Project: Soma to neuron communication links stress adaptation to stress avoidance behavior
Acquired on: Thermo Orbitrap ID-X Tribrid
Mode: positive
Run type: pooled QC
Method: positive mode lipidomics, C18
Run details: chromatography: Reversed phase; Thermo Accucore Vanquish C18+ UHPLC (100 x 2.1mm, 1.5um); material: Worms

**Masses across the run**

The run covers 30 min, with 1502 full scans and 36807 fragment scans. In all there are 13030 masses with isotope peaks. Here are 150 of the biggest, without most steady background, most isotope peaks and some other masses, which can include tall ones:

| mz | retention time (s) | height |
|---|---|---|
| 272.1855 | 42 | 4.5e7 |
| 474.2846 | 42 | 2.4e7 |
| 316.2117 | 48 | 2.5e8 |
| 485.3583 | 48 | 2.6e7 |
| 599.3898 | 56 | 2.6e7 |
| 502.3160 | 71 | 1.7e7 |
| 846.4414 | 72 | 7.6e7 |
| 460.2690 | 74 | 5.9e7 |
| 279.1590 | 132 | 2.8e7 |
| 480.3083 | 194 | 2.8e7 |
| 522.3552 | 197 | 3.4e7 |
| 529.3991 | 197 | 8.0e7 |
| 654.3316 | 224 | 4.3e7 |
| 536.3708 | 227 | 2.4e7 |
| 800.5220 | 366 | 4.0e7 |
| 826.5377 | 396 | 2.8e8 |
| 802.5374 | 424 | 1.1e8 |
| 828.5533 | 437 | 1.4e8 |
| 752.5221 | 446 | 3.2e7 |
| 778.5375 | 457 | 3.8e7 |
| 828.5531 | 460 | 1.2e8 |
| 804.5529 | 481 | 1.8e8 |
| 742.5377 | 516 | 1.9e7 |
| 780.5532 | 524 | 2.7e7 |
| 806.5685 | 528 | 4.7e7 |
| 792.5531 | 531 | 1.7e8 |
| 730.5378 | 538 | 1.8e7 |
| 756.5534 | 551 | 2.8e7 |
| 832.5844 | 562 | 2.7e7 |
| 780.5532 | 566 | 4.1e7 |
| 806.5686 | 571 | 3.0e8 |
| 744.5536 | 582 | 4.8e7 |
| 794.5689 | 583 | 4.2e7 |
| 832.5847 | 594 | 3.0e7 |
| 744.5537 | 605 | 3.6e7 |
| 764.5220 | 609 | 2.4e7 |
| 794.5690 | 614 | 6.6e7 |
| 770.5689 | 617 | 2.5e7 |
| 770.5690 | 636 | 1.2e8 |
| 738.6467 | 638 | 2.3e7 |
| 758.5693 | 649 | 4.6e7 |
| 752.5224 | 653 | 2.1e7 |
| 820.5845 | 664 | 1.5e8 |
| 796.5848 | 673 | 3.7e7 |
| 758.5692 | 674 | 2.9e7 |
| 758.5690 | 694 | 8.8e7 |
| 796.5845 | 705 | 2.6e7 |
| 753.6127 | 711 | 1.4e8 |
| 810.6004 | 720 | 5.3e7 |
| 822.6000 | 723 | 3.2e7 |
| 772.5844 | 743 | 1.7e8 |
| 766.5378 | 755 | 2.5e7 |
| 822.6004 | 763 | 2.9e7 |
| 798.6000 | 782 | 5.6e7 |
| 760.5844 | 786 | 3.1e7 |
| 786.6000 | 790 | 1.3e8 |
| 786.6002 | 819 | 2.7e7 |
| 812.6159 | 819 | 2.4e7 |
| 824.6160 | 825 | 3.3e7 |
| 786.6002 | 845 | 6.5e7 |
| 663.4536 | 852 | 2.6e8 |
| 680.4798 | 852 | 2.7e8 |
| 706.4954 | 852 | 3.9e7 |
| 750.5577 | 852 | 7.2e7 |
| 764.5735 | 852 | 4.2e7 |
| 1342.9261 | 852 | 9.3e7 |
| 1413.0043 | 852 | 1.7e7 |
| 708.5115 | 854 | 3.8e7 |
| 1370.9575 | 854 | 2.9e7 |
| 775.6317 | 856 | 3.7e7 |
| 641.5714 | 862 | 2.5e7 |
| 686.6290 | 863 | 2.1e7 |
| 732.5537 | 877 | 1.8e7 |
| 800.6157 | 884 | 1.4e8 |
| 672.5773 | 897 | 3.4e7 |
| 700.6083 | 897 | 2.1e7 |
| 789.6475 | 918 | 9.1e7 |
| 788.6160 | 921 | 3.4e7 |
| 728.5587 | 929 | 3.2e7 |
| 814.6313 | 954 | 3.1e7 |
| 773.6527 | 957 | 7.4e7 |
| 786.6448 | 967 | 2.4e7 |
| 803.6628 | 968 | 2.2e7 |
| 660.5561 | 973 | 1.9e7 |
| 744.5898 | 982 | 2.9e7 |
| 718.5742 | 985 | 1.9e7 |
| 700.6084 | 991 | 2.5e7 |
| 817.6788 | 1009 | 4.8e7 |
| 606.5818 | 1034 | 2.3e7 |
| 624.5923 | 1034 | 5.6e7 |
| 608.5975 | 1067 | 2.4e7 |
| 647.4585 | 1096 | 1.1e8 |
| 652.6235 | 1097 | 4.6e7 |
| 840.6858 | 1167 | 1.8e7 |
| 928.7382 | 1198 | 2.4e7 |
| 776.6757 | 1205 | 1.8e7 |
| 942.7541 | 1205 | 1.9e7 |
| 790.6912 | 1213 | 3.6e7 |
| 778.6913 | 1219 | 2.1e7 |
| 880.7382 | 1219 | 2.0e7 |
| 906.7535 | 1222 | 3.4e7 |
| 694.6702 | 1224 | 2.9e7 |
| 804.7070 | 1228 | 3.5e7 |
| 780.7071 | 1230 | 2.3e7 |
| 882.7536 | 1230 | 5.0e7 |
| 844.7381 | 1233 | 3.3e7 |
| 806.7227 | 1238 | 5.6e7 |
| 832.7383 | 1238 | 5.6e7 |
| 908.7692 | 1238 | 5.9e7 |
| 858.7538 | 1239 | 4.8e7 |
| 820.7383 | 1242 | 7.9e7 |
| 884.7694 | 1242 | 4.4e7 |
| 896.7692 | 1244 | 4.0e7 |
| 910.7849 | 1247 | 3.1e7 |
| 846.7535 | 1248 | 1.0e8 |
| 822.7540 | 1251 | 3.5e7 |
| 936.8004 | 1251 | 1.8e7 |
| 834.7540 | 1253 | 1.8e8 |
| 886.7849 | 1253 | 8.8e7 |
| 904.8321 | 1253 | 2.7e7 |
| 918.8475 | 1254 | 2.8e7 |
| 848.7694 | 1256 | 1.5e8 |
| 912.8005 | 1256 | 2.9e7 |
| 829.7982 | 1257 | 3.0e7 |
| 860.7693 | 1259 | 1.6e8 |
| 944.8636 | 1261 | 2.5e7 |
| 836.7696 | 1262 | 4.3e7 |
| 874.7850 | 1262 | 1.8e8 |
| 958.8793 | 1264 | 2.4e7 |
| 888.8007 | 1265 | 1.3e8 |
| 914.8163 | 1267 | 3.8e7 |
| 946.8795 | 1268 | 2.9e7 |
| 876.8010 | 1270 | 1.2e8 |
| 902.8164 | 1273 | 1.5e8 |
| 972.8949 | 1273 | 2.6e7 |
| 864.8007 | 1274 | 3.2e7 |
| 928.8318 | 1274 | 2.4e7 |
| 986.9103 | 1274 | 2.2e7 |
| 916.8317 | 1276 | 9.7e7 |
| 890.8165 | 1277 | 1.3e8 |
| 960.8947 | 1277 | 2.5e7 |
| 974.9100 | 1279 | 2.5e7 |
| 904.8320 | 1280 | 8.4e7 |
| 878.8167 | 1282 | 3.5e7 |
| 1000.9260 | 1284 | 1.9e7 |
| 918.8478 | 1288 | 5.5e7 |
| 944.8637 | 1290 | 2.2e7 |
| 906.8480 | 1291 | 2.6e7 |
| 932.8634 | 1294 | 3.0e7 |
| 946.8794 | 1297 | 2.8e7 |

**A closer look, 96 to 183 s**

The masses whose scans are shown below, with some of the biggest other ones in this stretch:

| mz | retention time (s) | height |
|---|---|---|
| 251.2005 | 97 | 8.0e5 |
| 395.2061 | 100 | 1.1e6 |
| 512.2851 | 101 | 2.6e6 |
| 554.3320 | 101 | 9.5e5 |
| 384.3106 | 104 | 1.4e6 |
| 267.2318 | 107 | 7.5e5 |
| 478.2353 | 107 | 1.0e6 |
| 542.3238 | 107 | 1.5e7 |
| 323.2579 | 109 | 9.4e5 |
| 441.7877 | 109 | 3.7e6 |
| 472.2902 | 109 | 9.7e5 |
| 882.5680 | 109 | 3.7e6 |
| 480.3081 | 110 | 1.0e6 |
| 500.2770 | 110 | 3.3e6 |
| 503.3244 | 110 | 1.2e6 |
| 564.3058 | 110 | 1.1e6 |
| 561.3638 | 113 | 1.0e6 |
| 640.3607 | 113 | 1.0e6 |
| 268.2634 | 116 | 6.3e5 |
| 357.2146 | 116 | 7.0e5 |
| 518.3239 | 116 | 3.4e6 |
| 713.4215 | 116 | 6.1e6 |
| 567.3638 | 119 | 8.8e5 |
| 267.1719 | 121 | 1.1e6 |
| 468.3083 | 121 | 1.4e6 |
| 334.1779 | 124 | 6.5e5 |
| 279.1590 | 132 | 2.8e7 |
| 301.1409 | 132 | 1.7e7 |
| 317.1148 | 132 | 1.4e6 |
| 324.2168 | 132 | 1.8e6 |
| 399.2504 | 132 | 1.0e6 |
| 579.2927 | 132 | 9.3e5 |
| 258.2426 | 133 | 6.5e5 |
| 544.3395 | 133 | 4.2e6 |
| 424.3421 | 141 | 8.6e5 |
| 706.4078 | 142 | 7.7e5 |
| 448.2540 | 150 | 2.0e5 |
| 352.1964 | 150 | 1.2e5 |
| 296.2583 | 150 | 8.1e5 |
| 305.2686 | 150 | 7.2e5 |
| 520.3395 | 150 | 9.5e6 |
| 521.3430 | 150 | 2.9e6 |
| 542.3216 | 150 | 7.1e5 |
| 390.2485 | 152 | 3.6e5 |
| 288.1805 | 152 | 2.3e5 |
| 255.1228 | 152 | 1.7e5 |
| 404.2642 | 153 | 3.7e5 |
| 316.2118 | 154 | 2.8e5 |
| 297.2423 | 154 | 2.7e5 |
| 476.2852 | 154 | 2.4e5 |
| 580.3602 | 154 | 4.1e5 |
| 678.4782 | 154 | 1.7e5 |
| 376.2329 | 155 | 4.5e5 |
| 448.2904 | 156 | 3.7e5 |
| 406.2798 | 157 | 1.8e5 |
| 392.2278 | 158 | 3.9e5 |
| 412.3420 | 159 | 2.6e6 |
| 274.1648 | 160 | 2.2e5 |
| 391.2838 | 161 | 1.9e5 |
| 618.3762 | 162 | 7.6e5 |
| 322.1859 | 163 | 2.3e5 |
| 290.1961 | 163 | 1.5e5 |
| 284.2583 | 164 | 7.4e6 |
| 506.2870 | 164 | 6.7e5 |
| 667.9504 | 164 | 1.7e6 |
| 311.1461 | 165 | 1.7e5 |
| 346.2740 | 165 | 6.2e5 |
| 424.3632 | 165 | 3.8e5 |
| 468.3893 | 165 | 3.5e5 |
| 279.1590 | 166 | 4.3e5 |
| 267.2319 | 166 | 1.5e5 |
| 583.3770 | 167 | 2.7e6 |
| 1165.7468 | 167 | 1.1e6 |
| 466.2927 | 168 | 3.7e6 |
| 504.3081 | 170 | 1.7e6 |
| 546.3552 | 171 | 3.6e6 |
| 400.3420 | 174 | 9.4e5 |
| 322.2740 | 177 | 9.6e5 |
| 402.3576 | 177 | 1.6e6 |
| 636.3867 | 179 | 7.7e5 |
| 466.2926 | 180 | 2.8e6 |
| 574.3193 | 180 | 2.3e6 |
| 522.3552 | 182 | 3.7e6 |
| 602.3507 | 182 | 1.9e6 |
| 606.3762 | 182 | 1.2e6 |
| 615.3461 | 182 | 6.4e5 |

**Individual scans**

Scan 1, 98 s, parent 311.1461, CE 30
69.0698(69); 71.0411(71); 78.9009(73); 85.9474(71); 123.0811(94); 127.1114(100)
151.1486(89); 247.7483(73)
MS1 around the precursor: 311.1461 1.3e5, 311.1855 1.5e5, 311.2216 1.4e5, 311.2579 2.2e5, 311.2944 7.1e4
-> Tentative composition C14H24NaO6+. This ion alone may not settle the call. Confidence 0.78. The spectrum may be mixed.
Fragment ions:
  69.0698 = C5H9+
  123.0811 = C8H11O+
  127.1114 = C8H15O+
  151.1486 = C11H19+

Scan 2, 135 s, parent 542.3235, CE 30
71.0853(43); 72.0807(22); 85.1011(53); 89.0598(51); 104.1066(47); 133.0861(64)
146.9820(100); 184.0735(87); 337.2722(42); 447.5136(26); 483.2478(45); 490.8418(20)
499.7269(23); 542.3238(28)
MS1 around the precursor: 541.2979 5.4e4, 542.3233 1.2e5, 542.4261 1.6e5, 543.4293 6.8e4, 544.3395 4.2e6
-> Tentatively the lipid LPC 18:2 (C26H50NO7P, [M+Na]+). This ion alone may not settle the call. Confidence 0.65. The spectrum may be mixed.
Fragment ions:
  71.0853 = C5H11+
  72.0807 = C4H10N+
  85.1011 = C6H13+
  104.1066 = C5H14NO+
  146.9820 = C2H5NaO4P+
  337.2722 = C21H37O3+
  483.2478 = C23H41NaO7P+
  542.3238 = precursor

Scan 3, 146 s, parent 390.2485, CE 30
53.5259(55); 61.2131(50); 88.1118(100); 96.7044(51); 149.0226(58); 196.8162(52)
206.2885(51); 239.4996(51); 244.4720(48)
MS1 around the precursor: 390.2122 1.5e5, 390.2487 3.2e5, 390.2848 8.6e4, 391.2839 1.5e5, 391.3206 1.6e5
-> Tentative composition C19H36NO7+. A better scan would help confirm this. Some main peaks are unassigned, so the spectrum may be mixed.

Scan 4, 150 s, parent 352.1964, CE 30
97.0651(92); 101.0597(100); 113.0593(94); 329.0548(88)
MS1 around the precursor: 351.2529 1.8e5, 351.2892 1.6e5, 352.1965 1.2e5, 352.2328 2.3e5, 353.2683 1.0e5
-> Tentative composition C15H30NO8+. This ion alone may not settle the call. Confidence 0.88. The spectrum may be mixed.
Fragment ions:
  97.0651 = C6H9O+
  101.0597 = C5H9O2+
  113.0593 = C6H9O2+

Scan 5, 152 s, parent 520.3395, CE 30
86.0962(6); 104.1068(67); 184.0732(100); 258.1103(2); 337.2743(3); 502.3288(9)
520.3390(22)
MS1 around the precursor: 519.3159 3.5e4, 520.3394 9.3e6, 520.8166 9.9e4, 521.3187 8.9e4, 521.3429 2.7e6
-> This mass peaks at the same time as that of scan 2, and together they fit one molecule, C26H50NO7P, as [M+Na]+ there and [M+H]+ here. Lipid: LPC 18:2 (C26H50NO7P, [M+H]+).
Fragment ions:
  86.0962 = C5H12N+
  104.1068 = C5H14NO+
  184.0732 = C5H15NO4P+
  502.3288 = C26H49NO6P+
  520.3390 = precursor

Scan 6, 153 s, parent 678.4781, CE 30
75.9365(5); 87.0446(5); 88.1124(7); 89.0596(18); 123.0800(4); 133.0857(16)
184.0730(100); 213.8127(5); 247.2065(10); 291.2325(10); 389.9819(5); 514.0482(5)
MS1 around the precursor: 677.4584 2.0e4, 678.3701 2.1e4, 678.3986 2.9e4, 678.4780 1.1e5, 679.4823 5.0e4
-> Small ions: 133.0857 C6H13O3+, 89.0596 C4H9O2+, 88.1124 C5H14N+. Often a marker: 133.0857 (polyethylene glycol unit), 89.0596 (polyethylene glycol unit); isomers are possible. No formula scored well. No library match.

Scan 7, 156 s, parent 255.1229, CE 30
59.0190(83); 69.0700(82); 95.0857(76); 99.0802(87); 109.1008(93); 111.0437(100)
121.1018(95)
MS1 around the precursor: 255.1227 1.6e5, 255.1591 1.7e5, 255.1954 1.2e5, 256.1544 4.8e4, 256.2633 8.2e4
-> Tentative composition C13H19O5+. A better scan would help confirm this. Confidence 0.83. The spectrum may be mixed.
Fragment ions:
  69.0700 = C5H9+
  95.0857 = C7H11+
  99.0802 = C6H11O+
  109.1008 = C8H13+
  111.0437 = C6H7O2+
  121.1018 = C9H13+

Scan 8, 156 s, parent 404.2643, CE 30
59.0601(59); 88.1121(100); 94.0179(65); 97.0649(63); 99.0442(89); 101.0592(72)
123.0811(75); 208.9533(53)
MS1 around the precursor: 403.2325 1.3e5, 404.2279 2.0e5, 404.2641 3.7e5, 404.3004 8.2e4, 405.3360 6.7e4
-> Tentative composition C20H38NO7+. A better scan would help confirm this. Confidence 0.88.
Fragment ions:
  88.1121 = C5H14N+
  97.0649 = C6H9O+
  99.0442 = C5H7O2+
  101.0592 = C5H9O2+
  123.0811 = C8H11O+

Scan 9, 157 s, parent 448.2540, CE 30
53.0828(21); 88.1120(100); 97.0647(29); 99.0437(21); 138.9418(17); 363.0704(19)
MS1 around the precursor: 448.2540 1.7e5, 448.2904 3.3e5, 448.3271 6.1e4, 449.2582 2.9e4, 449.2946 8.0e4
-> Small ions: 99.0437 C5H7O2+, 97.0647 C6H9O+, 88.1120 C5H14N+. No formula scored well. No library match. The spectrum may be mixed.

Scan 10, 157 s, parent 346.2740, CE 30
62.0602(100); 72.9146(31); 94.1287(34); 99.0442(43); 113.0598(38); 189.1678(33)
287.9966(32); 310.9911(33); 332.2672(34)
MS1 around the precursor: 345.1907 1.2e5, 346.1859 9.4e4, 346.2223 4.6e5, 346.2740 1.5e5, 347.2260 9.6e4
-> Tentative composition C22H36NO2+. Some main peaks are unassigned, so the spectrum may be mixed. The spectrum may be mixed.

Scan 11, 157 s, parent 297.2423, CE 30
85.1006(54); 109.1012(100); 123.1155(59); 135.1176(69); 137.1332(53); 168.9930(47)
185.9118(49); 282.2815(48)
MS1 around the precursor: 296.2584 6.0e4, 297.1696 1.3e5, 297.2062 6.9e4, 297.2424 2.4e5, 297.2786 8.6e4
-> Tentative composition C18H33O3+. The spectrum may be mixed.

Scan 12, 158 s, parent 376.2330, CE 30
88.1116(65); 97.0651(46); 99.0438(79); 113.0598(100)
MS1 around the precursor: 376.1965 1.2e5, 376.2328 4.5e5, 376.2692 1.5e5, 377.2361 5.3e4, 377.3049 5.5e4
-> Tentative composition C18H34NO7+. Confidence 0.64.
Fragment ions:
  88.1116 = C5H14N+
  97.0651 = C6H9O+
  99.0438 = C5H7O2+
  113.0598 = C6H9O2+

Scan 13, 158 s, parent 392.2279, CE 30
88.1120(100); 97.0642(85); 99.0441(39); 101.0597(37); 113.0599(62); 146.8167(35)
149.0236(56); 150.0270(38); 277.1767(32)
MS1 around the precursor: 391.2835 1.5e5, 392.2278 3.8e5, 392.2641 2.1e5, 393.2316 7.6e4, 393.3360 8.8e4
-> Tentative composition C18H34NO8+. Confidence 0.69.
Fragment ions:
  97.0642 = C6H9O+
  99.0441 = C5H7O2+
  101.0597 = C5H9O2+
  113.0599 = C6H9O2+
  149.0236 = C8H5O3+

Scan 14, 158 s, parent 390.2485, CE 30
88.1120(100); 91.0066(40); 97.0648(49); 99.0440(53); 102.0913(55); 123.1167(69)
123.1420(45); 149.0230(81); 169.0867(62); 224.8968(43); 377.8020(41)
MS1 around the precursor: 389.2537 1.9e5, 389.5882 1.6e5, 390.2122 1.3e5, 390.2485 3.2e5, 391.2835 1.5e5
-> Tentative composition C19H36NO7+. The call may need more than this one scan. Confidence 0.74. The spectrum may be mixed.
Fragment ions:
  97.0648 = C6H9O+
  99.0440 = C5H7O2+
  123.1167 = C9H15+
  149.0230 = C8H5O3+

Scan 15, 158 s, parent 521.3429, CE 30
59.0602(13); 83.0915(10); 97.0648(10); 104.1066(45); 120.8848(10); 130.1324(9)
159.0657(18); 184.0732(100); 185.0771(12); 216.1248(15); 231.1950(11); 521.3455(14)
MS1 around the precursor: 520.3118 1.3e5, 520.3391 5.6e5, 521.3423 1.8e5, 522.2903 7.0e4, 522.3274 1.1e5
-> Probably LPC 18:2, C26H50NO7P, as [M+H]+. What was isolated is the M+1 isotope of that ion. Confidence 0.70.

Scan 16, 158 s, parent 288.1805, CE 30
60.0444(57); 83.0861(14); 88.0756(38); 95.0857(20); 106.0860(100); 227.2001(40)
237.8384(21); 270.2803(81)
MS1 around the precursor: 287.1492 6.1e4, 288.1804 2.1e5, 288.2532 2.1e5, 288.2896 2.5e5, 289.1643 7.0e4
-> Tentative composition C14H26NO5+. Confidence 0.76. The spectrum may be mixed.
Fragment ions:
  60.0444 = C2H6NO+
  83.0861 = C6H11+
  88.0756 = C4H10NO+
  95.0857 = C7H11+
  106.0860 = C4H12NO2+

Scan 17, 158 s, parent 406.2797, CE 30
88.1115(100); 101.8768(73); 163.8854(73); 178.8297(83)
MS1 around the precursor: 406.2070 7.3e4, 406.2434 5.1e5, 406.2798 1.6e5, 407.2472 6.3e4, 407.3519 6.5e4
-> Tentative composition C20H40NO7+. This ion alone may not settle the call. Some main peaks are unassigned, so the spectrum may be mixed. The spectrum may be mixed.

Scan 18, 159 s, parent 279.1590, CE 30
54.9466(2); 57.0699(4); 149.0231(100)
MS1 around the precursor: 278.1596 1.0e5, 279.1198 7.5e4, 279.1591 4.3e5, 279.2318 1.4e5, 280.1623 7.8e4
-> Ion C16H23O4+, likely [M+H]+ of C16H22O4; structure open. Confidence 0.83. Class: Benzene and substituted derivatives.
Chance of each structure for C16H22O4 [M+H]+:
  Dibutyl phthalate, CCCCOC(=O)c1ccccc1C(=O)OCCCC (0.32)
  Diisobutyl phthalate, CC(C)COC(=O)c1ccccc1C(=O)OCC(C)C (0.17)
  Octyl hydrogen phthalate, CCCCCCCCOC(=O)c1ccccc1C(=O)O (0.03)
  other (0.48)
Fragment ions:
  57.0699 = C4H9+
  149.0231 = C8H5O3+

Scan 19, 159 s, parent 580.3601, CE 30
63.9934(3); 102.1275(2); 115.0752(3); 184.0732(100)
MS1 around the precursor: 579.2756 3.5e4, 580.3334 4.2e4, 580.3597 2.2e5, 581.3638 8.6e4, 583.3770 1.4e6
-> Ion C28H55NO9P+, likely [M+H]+ of C28H54NO9P; structure open. Confidence 0.87. Class: Glycerophospholipids. A better scan would help confirm this.
Fragment ions:
  184.0732 = C5H15NO4P+

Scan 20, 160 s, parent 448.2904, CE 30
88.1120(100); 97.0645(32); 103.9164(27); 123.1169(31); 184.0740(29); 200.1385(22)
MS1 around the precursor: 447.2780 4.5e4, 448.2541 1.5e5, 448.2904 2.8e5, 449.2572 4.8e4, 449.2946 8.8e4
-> Small ions: 123.1169 C9H15+, 97.0645 C6H9O+, 88.1120 C5H14N+. No formula scored well. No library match.

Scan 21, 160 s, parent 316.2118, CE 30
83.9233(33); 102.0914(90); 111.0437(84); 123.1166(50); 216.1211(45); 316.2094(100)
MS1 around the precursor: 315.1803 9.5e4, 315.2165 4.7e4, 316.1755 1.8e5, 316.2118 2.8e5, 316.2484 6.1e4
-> [M+H]+ of C16H29NO5; best candidate, uncertain: COC(=O)CCC(=O)OCCN1C(C)(C)CC(O)CC1(C)C. Confidence 0.52.
Chance of each structure for C16H29NO5 [M+H]+:
  COC(=O)CCC(=O)OCCN1C(C)(C)CC(O)CC1(C)C (0.52)
  other (0.48)
Fragment ions:
  102.0914 = C5H12NO+
  111.0437 = C6H7O2+
  123.1166 = C9H15+
  316.2094 = precursor

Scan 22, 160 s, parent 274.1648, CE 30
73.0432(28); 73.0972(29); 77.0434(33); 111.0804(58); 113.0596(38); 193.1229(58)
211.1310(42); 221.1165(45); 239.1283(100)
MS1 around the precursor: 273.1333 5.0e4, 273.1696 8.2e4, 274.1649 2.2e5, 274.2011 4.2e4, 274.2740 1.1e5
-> Composition C13H24NO5+; not identified further. A better scan would help confirm this. Confidence 0.95.
Fragment ions:
  111.0804 = C7H11O+
  113.0596 = C6H9O2+
  193.1229 = C12H17O2+
  221.1165 = C13H17O3+
  239.1283 = C13H19O4+

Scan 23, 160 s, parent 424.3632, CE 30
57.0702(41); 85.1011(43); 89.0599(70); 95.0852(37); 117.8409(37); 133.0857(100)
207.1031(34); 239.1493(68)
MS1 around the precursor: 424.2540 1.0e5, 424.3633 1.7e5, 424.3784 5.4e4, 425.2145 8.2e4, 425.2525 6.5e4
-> [M+NH4]+ of C22H46O6; probably Laureth-5, CCCCCCCCCCCCOCCOCCOCCOCCOCCO or a near isomer. Confidence 0.76. Class: Organooxygen compounds. The spectrum may be mixed.
Chance of each structure for C22H46O6 [M+NH4]+:
  Laureth-5, CCCCCCCCCCCCOCCOCCOCCOCCOCCO (0.29)
  CCCCCCCCCCC(C)OCCOCCOCCOCCOCCO (0.17)
  other (0.54)
Fragment ions:
  57.0702 = C4H9+
  85.1011 = C6H13+
  95.0852 = C7H11+
  239.1493 = C10H23O6+

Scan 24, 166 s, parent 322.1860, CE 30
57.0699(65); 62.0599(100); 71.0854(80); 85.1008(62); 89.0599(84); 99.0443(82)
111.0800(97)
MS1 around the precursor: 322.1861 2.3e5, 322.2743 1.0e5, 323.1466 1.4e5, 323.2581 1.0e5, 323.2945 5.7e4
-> Tentative composition C14H28NO7+. This ion alone may not settle the call. Confidence 0.82.
Fragment ions:
  57.0699 = C4H9+
  62.0599 = C2H8NO+
  71.0854 = C5H11+
  85.1008 = C6H13+
  89.0599 = C4H9O2+
  99.0443 = C5H7O2+
  111.0800 = C7H11O+

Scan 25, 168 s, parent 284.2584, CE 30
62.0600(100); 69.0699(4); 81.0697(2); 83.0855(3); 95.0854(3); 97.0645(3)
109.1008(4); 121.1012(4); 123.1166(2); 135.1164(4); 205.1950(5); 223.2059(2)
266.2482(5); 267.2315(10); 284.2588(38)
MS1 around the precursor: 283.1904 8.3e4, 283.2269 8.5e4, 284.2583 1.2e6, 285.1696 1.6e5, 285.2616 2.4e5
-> Level 3: NAE 15:1 | C17H33NO2 | [M+H]+.
Fragment ions:
  62.0600 = C2H8NO+
  69.0699 = C5H9+
  135.1164 = C10H15+
  205.1950 = C15H25+
  266.2482 = C17H32NO+
  267.2315 = C17H31O2+
  284.2588 = precursor

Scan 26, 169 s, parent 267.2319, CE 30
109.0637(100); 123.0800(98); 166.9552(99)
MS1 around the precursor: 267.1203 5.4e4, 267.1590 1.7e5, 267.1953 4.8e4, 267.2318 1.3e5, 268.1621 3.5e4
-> Composition C17H31O2+; not identified further. A better scan would help confirm this. Confidence 0.96. The spectrum may be mixed.
Fragment ions:
  109.0637 = C7H9O+
  123.0800 = C8H11O+

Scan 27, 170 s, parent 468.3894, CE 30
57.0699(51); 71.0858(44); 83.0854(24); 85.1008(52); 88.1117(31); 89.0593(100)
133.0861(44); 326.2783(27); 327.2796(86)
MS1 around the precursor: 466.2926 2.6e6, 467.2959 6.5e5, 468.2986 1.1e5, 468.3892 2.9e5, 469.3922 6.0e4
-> Tentative composition C24H54NO7+. Confidence 0.69.
Fragment ions:
  57.0699 = C4H9+
  71.0858 = C5H11+
  83.0854 = C6H11+
  85.1008 = C6H13+

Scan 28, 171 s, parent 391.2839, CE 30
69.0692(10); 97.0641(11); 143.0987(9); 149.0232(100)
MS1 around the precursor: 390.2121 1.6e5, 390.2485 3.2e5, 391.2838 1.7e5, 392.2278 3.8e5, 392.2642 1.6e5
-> Tentative composition C24H39O4+. Confidence 0.89. Class: Benzene and substituted derivatives.
Fragment ions:
  69.0692 = C5H9+
  97.0641 = C6H9O+
  149.0232 = C8H5O3+

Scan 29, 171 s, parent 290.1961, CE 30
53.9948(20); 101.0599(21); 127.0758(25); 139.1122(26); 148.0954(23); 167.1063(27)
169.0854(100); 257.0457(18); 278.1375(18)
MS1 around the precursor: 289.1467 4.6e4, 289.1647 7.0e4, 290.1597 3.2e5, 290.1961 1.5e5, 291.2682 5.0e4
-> Tentative composition C14H28NO5+. A better scan would help confirm this. Some main peaks are unassigned, so the spectrum may be mixed. The spectrum may be mixed.

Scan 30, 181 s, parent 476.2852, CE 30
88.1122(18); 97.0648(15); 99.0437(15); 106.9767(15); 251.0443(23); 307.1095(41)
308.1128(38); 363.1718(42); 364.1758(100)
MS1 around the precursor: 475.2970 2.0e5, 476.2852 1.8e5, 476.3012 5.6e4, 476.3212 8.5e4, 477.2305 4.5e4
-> Small ions: 99.0437 C5H7O2+, 97.0648 C6H9O+, 88.1122 C5H14N+. No formula scored well. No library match. The spectrum may be mixed.

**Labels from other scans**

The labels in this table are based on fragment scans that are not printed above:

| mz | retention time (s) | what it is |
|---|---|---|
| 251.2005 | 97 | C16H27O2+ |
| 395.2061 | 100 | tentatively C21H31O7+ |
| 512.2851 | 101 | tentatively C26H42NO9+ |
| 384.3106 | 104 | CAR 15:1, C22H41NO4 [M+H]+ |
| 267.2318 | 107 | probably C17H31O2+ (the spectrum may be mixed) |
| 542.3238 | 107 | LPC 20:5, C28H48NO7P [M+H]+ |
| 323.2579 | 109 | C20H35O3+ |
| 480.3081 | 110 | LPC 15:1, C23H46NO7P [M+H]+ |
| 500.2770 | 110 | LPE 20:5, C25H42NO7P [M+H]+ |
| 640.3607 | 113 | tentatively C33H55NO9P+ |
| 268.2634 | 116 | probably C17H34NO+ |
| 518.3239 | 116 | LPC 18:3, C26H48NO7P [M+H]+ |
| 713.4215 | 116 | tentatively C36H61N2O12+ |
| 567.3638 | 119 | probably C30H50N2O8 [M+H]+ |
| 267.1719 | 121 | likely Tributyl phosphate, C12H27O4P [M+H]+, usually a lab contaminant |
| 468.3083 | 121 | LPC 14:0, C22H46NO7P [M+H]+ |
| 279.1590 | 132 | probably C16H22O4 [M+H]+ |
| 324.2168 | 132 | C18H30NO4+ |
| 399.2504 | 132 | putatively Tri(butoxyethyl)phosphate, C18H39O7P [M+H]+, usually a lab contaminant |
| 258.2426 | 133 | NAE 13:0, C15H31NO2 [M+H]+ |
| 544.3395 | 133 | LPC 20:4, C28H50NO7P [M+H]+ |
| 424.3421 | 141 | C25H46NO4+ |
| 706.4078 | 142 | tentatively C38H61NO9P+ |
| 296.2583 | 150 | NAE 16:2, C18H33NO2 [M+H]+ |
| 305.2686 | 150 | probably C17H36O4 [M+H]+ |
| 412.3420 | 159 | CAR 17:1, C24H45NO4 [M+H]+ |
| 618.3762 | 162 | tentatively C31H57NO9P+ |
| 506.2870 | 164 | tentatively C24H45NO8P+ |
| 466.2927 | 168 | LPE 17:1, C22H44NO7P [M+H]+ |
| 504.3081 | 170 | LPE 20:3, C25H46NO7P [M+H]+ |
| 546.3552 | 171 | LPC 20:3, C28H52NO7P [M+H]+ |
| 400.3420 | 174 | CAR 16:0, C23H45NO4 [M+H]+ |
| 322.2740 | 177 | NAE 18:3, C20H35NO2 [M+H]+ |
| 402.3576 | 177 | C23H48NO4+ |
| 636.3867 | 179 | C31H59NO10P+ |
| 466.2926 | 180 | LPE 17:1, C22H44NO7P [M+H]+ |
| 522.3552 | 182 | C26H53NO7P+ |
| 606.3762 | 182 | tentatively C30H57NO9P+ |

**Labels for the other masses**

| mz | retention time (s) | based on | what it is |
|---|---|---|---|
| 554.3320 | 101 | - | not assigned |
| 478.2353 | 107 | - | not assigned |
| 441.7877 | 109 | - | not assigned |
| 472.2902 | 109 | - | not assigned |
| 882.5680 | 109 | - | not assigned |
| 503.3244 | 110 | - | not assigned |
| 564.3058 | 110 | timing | probably [M+Na]+ of the molecule that gives 542.3238 (LPC 20:5) |
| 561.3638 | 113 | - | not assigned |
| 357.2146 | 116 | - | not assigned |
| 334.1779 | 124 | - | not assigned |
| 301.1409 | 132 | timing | probably [M+Na]+ of the molecule that gives 279.1590 (C16H22O4) |
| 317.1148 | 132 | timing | probably [M+K]+ of the molecule that gives 279.1590 (C16H22O4) |
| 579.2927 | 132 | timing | probably [2M+Na]+ of the molecule that gives 279.1590 (C16H22O4) |
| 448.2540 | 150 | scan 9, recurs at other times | not assigned (perhaps background, or a peak's tail) |
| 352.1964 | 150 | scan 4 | tentatively C15H30NO8+ (the spectrum may be mixed) |
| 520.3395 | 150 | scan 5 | LPC 18:2, C26H50NO7P [M+H]+ |
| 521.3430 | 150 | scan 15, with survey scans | probably an isotope peak of 520.3395 |
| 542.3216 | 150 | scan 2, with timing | probably [M+Na]+ of the molecule that gives 520.3395 (LPC 18:2) |
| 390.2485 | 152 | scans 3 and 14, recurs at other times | tentatively C19H36NO7+ (the spectrum may be mixed) (perhaps background, or a peak's tail) |
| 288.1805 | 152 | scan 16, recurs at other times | tentatively C14H26NO5+ (the spectrum may be mixed) (perhaps background, or a peak's tail) |
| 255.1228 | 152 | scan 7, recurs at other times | tentatively C13H19O5+ (the spectrum may be mixed) (perhaps background, or a peak's tail) |
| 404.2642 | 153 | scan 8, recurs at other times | tentatively C20H38NO7+ (perhaps background, or a peak's tail) |
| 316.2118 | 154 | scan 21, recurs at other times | tentatively COC(=O)CCC(=O)OCCN1C(C)(C)CC(O)CC1(C)C, C16H29NO5 [M+H]+, usually a lab contaminant (perhaps background, or a peak's tail) |
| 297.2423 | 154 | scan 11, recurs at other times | tentatively C18H33O3+ (the spectrum may be mixed) (perhaps background, or a peak's tail) |
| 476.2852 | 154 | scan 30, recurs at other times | not assigned (perhaps background, or a peak's tail) |
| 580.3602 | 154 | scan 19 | probably C28H54NO9P [M+H]+ |
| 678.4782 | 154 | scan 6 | not assigned |
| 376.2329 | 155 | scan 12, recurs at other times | tentatively C18H34NO7+ (perhaps background, or a peak's tail) |
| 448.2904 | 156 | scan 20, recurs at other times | not assigned (perhaps background, or a peak's tail) |
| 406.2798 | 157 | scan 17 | tentatively C20H40NO7+ (the spectrum may be mixed) |
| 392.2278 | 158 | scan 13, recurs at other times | tentatively C18H34NO8+ (perhaps background, or a peak's tail) |
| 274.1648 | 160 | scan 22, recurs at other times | probably C13H24NO5+ (perhaps background, or a peak's tail) |
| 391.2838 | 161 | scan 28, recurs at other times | tentatively C24H39O4+ (perhaps background, or a peak's tail) |
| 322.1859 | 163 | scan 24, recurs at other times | tentatively C14H28NO7+ (perhaps background, or a peak's tail) |
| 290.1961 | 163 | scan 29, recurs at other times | tentatively C14H28NO5+ (the spectrum may be mixed) (perhaps background, or a peak's tail) |
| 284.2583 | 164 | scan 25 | NAE 15:1, C17H33NO2 [M+H]+ |
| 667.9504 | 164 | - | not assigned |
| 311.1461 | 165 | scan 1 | tentatively C14H24NaO6+ (the spectrum may be mixed) |
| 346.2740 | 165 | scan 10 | tentatively C22H36NO2+ (the spectrum may be mixed) |
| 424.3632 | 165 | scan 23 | likely Laureth-5 or an isomer, C22H46O6 [M+NH4]+ (the spectrum may be mixed), usually a lab contaminant |
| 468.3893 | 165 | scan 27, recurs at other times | tentatively C24H54NO7+ (perhaps background, or a peak's tail) |
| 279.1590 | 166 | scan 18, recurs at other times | probably C16H22O4 [M+H]+ (perhaps background, or a peak's tail) |
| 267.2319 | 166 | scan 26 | probably C17H31O2+ (the spectrum may be mixed) |
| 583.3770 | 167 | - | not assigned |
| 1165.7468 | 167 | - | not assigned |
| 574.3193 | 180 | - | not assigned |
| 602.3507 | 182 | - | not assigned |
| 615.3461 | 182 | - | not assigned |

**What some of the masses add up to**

- At 107 s, 2 masses probably come from one molecule, LPC 20:5 (C28H48NO7P): 542.3238 [M+H]+ and 564.3058 [M+Na]+.
- At 132 s, 4 masses probably come from one molecule, C16H22O4: 279.1590 [M+H]+, 301.1409 [M+Na]+, 317.1148 [M+K]+ and 579.2927 [2M+Na]+.
- At 150 s, 2 masses probably come from one molecule, LPC 18:2 (C26H50NO7P): 520.3395 [M+H]+ and 542.3216 [M+Na]+.